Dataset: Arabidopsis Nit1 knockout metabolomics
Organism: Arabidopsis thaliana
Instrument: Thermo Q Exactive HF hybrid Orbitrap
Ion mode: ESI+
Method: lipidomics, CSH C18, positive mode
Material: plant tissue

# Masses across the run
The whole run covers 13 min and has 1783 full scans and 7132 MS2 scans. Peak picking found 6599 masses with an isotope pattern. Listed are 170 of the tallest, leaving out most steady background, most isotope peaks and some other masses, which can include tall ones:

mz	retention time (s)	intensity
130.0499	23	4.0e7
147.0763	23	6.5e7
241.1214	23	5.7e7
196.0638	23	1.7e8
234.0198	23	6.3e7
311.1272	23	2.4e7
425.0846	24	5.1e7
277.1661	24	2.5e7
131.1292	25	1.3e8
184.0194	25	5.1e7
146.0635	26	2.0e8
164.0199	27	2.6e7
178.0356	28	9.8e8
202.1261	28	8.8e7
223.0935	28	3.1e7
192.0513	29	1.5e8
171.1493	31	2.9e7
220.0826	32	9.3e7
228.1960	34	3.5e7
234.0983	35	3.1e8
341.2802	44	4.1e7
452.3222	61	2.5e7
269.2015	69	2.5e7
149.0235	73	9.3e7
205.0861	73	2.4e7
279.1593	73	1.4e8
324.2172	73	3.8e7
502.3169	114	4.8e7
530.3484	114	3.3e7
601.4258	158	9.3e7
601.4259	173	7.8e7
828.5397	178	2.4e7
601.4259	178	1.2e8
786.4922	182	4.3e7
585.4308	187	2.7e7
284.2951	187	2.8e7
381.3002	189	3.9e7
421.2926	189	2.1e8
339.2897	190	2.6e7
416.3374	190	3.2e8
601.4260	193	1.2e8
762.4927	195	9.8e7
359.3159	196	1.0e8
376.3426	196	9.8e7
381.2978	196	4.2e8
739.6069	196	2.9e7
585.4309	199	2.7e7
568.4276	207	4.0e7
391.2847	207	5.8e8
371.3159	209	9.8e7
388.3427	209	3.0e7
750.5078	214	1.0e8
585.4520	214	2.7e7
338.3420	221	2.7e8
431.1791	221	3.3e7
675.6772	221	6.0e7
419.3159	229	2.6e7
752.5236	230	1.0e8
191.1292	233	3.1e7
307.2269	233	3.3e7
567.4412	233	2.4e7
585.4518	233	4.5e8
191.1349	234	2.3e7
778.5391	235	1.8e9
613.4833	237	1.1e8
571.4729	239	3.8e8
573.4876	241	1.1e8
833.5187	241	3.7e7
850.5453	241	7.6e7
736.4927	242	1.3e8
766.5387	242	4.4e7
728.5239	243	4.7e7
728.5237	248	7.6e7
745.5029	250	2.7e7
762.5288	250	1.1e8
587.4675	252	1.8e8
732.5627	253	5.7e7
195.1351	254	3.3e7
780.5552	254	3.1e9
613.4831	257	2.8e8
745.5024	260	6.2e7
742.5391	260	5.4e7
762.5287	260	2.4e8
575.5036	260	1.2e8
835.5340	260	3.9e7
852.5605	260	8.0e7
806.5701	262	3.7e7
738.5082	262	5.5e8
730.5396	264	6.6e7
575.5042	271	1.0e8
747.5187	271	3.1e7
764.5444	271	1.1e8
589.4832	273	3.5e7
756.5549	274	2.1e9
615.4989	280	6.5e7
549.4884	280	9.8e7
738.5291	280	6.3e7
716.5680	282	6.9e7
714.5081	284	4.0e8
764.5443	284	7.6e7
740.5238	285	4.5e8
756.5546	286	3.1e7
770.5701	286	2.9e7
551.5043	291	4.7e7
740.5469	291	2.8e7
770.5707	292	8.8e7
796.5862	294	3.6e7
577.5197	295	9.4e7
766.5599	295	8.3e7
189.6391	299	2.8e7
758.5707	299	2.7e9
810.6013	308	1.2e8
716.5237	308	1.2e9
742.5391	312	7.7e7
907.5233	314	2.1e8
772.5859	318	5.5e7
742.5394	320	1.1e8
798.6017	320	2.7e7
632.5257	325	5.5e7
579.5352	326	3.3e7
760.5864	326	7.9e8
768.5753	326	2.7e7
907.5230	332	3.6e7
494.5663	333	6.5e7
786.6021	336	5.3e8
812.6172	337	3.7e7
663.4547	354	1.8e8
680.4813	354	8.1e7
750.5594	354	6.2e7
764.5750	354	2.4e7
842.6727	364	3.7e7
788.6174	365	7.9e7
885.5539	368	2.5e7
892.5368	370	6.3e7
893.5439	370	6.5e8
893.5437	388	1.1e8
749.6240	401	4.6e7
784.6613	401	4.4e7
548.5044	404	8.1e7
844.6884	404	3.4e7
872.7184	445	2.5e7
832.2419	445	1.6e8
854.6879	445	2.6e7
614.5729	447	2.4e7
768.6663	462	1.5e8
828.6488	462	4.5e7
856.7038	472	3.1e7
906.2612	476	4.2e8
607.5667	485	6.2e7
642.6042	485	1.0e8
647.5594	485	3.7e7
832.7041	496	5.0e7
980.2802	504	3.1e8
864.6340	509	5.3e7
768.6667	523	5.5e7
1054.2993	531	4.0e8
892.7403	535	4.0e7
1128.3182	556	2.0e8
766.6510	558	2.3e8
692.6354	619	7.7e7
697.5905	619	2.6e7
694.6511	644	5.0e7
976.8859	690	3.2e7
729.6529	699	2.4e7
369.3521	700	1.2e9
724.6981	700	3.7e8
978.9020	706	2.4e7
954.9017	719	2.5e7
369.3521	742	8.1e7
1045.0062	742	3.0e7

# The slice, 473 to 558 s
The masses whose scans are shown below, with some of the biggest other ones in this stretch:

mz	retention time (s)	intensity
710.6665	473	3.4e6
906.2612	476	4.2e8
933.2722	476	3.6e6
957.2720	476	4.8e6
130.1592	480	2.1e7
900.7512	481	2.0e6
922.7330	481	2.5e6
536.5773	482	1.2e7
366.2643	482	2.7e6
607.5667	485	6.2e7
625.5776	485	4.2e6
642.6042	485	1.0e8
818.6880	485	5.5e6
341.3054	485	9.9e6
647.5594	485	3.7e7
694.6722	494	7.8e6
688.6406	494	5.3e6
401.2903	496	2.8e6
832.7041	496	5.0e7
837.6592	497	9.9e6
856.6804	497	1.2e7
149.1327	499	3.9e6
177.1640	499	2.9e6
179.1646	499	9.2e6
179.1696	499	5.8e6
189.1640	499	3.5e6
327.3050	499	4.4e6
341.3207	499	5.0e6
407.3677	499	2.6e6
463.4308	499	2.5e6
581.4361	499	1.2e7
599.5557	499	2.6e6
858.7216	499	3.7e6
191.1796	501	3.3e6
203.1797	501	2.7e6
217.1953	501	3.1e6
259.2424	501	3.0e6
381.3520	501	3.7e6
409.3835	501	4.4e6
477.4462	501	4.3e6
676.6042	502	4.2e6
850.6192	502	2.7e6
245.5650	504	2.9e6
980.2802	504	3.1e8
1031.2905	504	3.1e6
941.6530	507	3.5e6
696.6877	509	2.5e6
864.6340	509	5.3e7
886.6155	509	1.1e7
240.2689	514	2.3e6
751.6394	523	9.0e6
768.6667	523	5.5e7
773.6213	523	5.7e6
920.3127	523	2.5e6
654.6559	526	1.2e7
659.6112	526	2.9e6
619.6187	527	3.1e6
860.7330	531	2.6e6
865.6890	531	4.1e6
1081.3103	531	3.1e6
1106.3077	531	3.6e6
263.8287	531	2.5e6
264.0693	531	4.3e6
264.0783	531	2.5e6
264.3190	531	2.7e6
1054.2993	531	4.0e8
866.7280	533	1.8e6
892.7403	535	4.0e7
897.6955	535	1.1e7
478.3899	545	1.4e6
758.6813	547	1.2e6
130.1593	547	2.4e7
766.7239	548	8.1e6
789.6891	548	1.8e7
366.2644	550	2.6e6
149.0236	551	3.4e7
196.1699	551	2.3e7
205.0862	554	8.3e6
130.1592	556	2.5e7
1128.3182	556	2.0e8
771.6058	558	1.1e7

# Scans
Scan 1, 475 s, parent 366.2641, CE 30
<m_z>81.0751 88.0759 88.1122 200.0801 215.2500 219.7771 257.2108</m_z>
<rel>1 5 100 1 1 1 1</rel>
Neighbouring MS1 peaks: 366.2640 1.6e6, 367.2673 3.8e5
Assigned product ions: 88.1122 C5H14N+, 88.0759 C4H10NO+. Best ion formula, uncertain: C21H36NO4+.

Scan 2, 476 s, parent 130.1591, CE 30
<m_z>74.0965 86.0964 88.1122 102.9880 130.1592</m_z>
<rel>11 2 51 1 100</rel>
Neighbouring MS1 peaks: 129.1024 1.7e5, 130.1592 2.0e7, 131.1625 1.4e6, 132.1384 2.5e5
Composition C8H20N+; not identified further. Class: Organonitrogen compounds.

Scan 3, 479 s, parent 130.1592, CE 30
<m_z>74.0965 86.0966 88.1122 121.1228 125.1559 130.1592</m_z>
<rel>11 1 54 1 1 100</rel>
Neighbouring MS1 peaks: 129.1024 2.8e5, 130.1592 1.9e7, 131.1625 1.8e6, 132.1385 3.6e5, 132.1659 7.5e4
Composition C8H20N+; not identified further. Class: Organonitrogen compounds.

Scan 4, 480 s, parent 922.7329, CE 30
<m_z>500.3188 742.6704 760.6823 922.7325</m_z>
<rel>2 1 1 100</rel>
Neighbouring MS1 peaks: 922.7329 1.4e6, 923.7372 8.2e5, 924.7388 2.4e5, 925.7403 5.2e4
Likely formula C52H101NO10 ([M+Na]+, ion C52H101NNaO10+). Class: Sphingolipids.

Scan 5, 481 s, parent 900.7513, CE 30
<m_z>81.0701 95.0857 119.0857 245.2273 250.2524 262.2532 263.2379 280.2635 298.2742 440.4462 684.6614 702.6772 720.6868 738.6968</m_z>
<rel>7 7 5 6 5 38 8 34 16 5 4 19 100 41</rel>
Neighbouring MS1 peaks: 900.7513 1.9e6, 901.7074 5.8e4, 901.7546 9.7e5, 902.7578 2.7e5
Elutes with scan 4, and the two masses fit one molecule, C52H101NO10, as [M+Na]+ there and [M+H]+ here. Fragments: 738.6968 C46H92NO5+, 720.6868 C46H90NO4+, 262.2532 C18H32N+. Tentatively the lipid HexCer 46:1;O4 (C52H101NO10, [M+H]+).

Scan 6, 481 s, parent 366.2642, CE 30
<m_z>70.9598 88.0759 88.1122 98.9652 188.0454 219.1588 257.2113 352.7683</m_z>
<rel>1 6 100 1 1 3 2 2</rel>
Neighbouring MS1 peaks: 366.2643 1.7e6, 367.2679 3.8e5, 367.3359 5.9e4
Peaks explained: 88.1122 C5H14N+, 88.0759 C4H10NO+. Best ion formula, uncertain: C21H36NO4+.

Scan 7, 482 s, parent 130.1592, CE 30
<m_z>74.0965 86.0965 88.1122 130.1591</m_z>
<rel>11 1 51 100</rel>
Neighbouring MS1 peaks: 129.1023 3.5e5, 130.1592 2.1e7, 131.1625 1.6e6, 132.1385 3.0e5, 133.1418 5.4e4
Peaks explained: 88.1122 C5H14N+, 74.0965 C4H12N+. Composition C8H20N+; not identified further. Class: Organonitrogen compounds.

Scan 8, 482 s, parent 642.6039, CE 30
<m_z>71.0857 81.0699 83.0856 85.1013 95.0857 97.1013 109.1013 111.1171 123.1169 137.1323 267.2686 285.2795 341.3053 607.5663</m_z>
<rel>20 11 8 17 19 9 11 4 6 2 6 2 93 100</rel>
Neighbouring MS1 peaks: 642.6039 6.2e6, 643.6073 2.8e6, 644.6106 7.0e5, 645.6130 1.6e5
diacylglycerol; DG 18:0_18:0; C39H76O5; [M+NH4]+. Branching and the place of the chain on the backbone are not determined.

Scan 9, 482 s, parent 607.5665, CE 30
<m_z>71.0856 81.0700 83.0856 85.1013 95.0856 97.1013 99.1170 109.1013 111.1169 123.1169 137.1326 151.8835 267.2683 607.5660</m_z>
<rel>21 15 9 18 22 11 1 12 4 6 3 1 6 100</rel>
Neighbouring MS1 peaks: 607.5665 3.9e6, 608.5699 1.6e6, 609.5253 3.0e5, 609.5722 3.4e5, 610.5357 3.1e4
Comes out with scan 8, and together they fit one molecule, C39H76O5, as [M+NH4]+ there and [M+H-H2O]+ here. The ion is then C39H75O4+.

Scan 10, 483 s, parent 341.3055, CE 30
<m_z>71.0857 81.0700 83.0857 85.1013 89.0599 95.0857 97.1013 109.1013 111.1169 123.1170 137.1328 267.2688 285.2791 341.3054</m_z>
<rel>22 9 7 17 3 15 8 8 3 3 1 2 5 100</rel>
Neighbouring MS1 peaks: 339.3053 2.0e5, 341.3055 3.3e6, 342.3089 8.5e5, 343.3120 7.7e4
Comes out with scan 8, which has this ion among its fragments, so it may be a piece broken off in the ion source. Going by this scan only: Composition C21H41O3+; not identified further.

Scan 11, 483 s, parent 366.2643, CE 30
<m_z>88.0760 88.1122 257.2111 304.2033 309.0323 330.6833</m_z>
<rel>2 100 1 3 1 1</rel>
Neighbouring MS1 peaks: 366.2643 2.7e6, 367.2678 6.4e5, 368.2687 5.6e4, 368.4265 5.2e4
Best ion formula, uncertain: C21H36NO4+.

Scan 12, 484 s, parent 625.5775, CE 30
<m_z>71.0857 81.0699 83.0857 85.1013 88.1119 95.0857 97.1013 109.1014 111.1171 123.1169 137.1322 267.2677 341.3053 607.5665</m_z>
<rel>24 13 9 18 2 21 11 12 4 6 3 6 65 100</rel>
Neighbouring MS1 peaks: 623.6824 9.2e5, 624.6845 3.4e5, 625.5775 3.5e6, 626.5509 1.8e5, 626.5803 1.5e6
Appears at about the same time as scan 8, and the two masses fit one molecule, C39H76O5, as [M+NH4]+ there and [M+H]+ here. C39H76O5, [M+H]+: DG 18:0_18:0 or an isomer (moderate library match).

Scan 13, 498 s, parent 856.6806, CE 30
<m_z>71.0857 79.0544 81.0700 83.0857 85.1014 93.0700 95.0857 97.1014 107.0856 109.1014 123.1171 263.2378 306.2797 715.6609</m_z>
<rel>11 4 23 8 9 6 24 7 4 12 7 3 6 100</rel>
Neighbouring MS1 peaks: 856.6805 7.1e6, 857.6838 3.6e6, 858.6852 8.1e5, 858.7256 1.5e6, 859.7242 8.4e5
Fragment formulas: 715.6609 C47H87O4+, 95.0857 C7H11+. Fragments are those of a phosphatidylethanolamine. Mass fits PE 44:2, C49H94NO8P, as [M+H]+. Only the total of carbons and double bonds is known.

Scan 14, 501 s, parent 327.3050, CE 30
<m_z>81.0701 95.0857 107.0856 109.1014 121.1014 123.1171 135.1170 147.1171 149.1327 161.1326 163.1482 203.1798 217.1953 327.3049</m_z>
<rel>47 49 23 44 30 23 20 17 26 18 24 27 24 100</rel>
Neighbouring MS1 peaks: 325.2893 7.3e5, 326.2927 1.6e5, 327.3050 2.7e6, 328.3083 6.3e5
Fragment formulas: 121.1014 C9H13+, 109.1014 C8H13+, 95.0857 C7H11+, 81.0701 C6H9+. Composition C24H39+; not identified further.

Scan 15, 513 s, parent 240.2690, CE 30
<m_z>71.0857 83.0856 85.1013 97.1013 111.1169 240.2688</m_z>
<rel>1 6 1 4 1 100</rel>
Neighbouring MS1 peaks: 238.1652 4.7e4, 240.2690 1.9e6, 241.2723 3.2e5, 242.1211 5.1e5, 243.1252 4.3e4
Composition C16H34N+; not identified further.

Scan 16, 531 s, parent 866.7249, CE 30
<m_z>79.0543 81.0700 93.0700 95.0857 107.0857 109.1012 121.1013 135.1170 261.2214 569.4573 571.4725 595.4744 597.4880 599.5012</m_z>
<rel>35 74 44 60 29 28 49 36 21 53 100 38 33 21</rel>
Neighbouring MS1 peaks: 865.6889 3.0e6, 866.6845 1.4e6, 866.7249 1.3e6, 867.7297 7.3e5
Likely formula C55H92O6 ([M+NH4]+, ion C55H96NO6+). Class: Glycerolipids.

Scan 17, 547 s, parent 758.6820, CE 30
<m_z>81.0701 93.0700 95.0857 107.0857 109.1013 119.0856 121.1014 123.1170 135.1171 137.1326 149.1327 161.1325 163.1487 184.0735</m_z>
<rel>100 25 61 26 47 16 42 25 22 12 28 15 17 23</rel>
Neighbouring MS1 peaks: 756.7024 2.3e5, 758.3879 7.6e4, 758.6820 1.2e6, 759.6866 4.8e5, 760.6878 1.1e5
Ranked ion formulas (unconfirmed): C52H88NO2+ 0.86. Top candidate: [M+NH4]+ of C52H84O2. By mass alone: 149.1327 C11H17+, 121.1014 C9H13+, 109.1013 C8H13+, 95.0857 C7H11+, 81.0701 C6H9+.

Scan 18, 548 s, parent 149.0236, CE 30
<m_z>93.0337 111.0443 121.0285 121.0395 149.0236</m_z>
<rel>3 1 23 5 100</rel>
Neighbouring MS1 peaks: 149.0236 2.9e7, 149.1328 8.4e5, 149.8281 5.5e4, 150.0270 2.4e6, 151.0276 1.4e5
Composition C8H5O3+; not identified further.

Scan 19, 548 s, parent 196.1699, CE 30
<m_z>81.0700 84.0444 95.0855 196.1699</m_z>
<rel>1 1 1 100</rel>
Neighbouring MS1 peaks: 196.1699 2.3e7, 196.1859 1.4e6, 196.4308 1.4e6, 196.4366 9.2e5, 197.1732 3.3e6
Composition C12H22NO+; not identified further.

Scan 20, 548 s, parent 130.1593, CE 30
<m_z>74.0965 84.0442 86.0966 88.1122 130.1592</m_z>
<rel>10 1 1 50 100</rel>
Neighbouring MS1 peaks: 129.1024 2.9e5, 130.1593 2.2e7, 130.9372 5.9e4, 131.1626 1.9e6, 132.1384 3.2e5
Composition C8H20N+; not identified further. Class: Organonitrogen compounds.

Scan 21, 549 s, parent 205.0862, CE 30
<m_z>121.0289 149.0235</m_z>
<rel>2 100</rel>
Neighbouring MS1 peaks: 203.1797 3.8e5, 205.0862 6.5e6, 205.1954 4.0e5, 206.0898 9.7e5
Composition C12H13O3+; not identified further.
Chance of each structure: 4-acetyl-2-prop-2-enoxybenzaldehyde, C=CCOc1cc(C(C)=O)ccc1C=O as [M+H]+ (6%); Monobutyl phthalate, CCCCOC(=O)c1ccccc1C(=O)O as [M+H-H2O]+ (4%); something else (90%)

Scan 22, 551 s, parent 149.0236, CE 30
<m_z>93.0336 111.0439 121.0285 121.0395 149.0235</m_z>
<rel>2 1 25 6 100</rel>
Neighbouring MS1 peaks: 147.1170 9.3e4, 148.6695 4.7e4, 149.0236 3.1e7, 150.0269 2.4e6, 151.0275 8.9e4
Composition C8H5O3+; not identified further.

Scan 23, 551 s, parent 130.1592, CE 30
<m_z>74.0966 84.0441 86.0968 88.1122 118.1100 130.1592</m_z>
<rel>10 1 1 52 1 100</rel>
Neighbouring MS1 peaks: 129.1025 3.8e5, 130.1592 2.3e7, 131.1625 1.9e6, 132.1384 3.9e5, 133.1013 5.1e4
Composition C8H20N+; not identified further.

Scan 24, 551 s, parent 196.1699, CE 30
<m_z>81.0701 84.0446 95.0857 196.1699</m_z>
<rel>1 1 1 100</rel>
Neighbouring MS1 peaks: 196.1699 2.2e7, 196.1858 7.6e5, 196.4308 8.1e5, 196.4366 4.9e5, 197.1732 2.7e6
Peaks explained: 95.0857 C7H11+, 84.0446 C4H6NO+, 81.0701 C6H9+. Composition C12H22NO+; not identified further.

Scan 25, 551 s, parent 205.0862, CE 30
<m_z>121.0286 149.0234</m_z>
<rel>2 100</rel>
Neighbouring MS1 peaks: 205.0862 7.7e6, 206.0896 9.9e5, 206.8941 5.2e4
Composition C12H13O3+; not identified further.

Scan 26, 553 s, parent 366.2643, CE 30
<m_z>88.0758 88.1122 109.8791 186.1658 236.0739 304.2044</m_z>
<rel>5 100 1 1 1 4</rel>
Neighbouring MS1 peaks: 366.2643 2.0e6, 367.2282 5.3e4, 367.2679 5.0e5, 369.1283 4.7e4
Best ion formula, uncertain: C21H36NO4+.

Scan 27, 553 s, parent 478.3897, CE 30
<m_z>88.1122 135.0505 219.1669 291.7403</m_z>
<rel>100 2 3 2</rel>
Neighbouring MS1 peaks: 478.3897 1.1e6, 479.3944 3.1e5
Composition C29H52NO4+; not identified further.

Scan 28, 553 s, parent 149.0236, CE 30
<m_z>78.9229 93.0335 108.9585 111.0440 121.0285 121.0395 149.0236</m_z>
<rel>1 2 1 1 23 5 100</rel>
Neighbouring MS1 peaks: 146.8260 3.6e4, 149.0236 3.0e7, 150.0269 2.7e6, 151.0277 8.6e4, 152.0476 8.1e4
Composition C8H5O3+; not identified further.

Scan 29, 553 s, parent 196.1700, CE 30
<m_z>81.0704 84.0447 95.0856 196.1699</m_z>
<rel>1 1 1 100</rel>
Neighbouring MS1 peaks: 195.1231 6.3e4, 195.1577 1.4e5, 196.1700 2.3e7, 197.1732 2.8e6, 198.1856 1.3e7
Fragment formulas: 95.0856 C7H11+, 84.0447 C4H6NO+, 81.0704 C6H9+. Composition C12H22NO+; not identified further.

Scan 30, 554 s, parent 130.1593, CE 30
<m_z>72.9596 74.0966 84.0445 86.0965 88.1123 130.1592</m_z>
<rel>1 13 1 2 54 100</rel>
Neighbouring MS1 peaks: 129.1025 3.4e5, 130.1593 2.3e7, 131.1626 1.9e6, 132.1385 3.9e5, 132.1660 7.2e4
Assigned ions: 88.1123 C5H14N+, 74.0966 C4H12N+. Composition C8H20N+; not identified further. Class: Organonitrogen compounds.

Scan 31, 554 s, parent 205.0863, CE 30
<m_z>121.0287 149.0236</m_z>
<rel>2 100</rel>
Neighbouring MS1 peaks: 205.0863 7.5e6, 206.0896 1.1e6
Composition C12H13O3+; not identified further.
Chance of each structure: 4-acetyl-2-prop-2-enoxybenzaldehyde, C=CCOc1cc(C(C)=O)ccc1C=O as [M+H]+ (6%); Monobutyl phthalate, CCCCOC(=O)c1ccccc1C(=O)O as [M+H-H2O]+ (4%); something else (90%)

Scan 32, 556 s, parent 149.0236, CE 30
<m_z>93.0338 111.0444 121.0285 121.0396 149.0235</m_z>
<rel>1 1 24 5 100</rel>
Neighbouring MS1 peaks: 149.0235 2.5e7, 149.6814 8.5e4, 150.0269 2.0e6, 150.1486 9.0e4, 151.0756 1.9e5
Composition C8H5O3+; not identified further.

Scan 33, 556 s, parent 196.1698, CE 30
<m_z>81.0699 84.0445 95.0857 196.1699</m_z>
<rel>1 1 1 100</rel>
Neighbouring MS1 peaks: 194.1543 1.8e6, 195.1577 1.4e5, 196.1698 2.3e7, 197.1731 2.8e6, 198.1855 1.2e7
Assigned ions: 95.0857 C7H11+, 84.0445 C4H6NO+, 81.0699 C6H9+. Composition C12H22NO+; not identified further.

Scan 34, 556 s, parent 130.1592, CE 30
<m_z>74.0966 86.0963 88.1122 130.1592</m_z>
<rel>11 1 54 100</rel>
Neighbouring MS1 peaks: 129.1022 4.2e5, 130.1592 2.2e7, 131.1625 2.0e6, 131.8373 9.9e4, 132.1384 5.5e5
Composition C8H20N+; not identified further. Class: Organonitrogen compounds.

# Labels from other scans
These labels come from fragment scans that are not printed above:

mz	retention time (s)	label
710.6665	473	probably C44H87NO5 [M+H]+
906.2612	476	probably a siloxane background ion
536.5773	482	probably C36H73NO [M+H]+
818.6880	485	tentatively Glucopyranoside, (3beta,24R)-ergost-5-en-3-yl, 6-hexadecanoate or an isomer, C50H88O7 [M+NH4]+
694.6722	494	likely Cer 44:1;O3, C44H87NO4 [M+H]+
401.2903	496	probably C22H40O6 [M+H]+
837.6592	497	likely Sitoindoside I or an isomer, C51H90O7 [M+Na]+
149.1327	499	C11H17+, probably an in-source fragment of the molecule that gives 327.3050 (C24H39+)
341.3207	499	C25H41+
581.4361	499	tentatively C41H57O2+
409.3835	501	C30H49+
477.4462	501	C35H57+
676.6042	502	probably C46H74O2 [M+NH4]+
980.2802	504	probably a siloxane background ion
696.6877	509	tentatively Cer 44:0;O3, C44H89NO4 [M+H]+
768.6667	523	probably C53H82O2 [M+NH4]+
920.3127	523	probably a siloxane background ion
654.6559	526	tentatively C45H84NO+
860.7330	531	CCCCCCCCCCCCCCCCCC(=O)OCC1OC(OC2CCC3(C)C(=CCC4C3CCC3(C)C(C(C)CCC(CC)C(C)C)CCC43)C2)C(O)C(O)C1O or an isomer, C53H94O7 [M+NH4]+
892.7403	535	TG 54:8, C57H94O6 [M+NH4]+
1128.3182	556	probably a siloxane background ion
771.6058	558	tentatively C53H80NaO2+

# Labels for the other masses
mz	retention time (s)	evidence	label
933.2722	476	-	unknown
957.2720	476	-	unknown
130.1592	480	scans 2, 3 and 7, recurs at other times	C8H20N+ (perhaps background, or a peak's tail)
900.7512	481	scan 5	tentatively HexCer 46:1;O4, C52H101NO10 [M+H]+
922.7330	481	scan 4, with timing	probably [M+Na]+ of the molecule that gives 900.7512 (tentatively HexCer 46:1;O4)
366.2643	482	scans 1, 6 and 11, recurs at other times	tentatively C21H36NO4+ (perhaps background, or a peak's tail)
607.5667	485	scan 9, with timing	probably [M+H-H2O]+ of the molecule that gives 642.6042 (DG 18:0_18:0)
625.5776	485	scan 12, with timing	probably [M+H]+ of the molecule that gives 642.6042 (DG 18:0_18:0)
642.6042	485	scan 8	DG 18:0_18:0, C39H76O5 [M+NH4]+
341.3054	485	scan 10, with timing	C21H41O3+, probably an in-source fragment of the molecule that gives 642.6042 (DG 18:0_18:0)
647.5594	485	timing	probably [M+Na]+ of the molecule that gives 642.6042 (DG 18:0_18:0)
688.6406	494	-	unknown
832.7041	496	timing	probably [M+NH4]+ of the molecule that gives 837.6592 (likely Sitoindoside I or an isomer)
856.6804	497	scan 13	PE 44:2, C49H94NO8P [M+H]+
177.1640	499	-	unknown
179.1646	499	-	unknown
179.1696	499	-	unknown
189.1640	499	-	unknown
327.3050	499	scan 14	C24H39+
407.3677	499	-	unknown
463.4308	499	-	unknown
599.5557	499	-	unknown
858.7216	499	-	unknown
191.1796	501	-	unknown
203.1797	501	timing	probably an in-source fragment of the molecule that gives 327.3050 (C24H39+)
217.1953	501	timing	probably an in-source fragment of the molecule that gives 327.3050 (C24H39+)
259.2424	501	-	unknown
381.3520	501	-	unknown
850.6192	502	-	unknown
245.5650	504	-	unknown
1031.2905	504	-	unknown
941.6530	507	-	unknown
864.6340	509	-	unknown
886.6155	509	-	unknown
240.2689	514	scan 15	C16H34N+
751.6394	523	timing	probably [M+H]+ of the molecule that gives 768.6667 (C53H82O2)
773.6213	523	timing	probably [M+Na]+ of the molecule that gives 768.6667 (C53H82O2)
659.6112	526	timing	probably [M+Na]+ of the molecule that gives 654.6559 (tentatively C45H80O)
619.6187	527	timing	probably [M+H-H2O]+ of the molecule that gives 654.6559 (tentatively C45H80O)
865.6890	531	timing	probably [M+Na]+ of the molecule that gives 860.7330 (C53H94O7)
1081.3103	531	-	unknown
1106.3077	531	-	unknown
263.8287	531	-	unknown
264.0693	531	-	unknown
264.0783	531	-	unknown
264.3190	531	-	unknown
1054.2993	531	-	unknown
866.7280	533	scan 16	probably C55H92O6 [M+NH4]+
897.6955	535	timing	probably [M+Na]+ of the molecule that gives 892.7403 (TG 54:8)
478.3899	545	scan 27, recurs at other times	C29H52NO4+ (perhaps background, or a peak's tail)
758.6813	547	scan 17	unknown
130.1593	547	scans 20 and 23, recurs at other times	C8H20N+ (perhaps background, or a peak's tail)
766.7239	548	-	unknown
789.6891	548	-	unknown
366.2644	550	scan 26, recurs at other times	tentatively C21H36NO4+ (perhaps background, or a peak's tail)
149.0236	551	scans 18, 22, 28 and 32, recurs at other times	C8H5O3+ (perhaps background, or a peak's tail)
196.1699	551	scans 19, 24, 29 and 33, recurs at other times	C12H22NO+ (perhaps background, or a peak's tail)
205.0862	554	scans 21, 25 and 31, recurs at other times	C12H13O3+ (perhaps background, or a peak's tail)
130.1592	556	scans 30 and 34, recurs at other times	C8H20N+ (perhaps background, or a peak's tail)

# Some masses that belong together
- At 481 s, 2 masses probably come from one molecule, tentatively HexCer 46:1;O4 (C52H101NO10): 900.7512 [M+H]+ and 922.7330 [M+Na]+.
- At 485 s, 5 masses probably come from one molecule, DG 18:0_18:0 (C39H76O5): 642.6042 [M+NH4]+, 625.5776 [M+H]+, 647.5594 [M+Na]+, 607.5667 [M+H-H2O]+ and 341.3054 fragment.
- At 497 s, 2 masses probably come from one molecule, likely Sitoindoside I or an isomer (C51H90O7): 837.6592 [M+Na]+ and 832.7041 [M+NH4]+.
- At 523 s, 3 masses probably come from one molecule, C53H82O2: 768.6667 [M+NH4]+, 751.6394 [M+H]+ and 773.6213 [M+Na]+.
- At 526 s, 3 masses probably come from one molecule, C45H80O: 654.6559 [M+NH4]+, 659.6112 [M+Na]+ and 619.6187 [M+H-H2O]+.
- At 531 s, 2 masses probably come from one molecule, CCCCCCCCCCCCCCCCCC(=O)OCC1OC(OC2CCC3(C)C(=CCC4C3CCC3(C)C(C(C)CCC(CC)C(C)C)CCC43)C2)C(O)C(O)C1O or an isomer (C53H94O7): 860.7330 [M+NH4]+ and 865.6890 [M+Na]+.
- At 535 s, 2 masses probably come from one molecule, TG 54:8 (C57H94O6): 892.7403 [M+NH4]+ and 897.6955 [M+Na]+.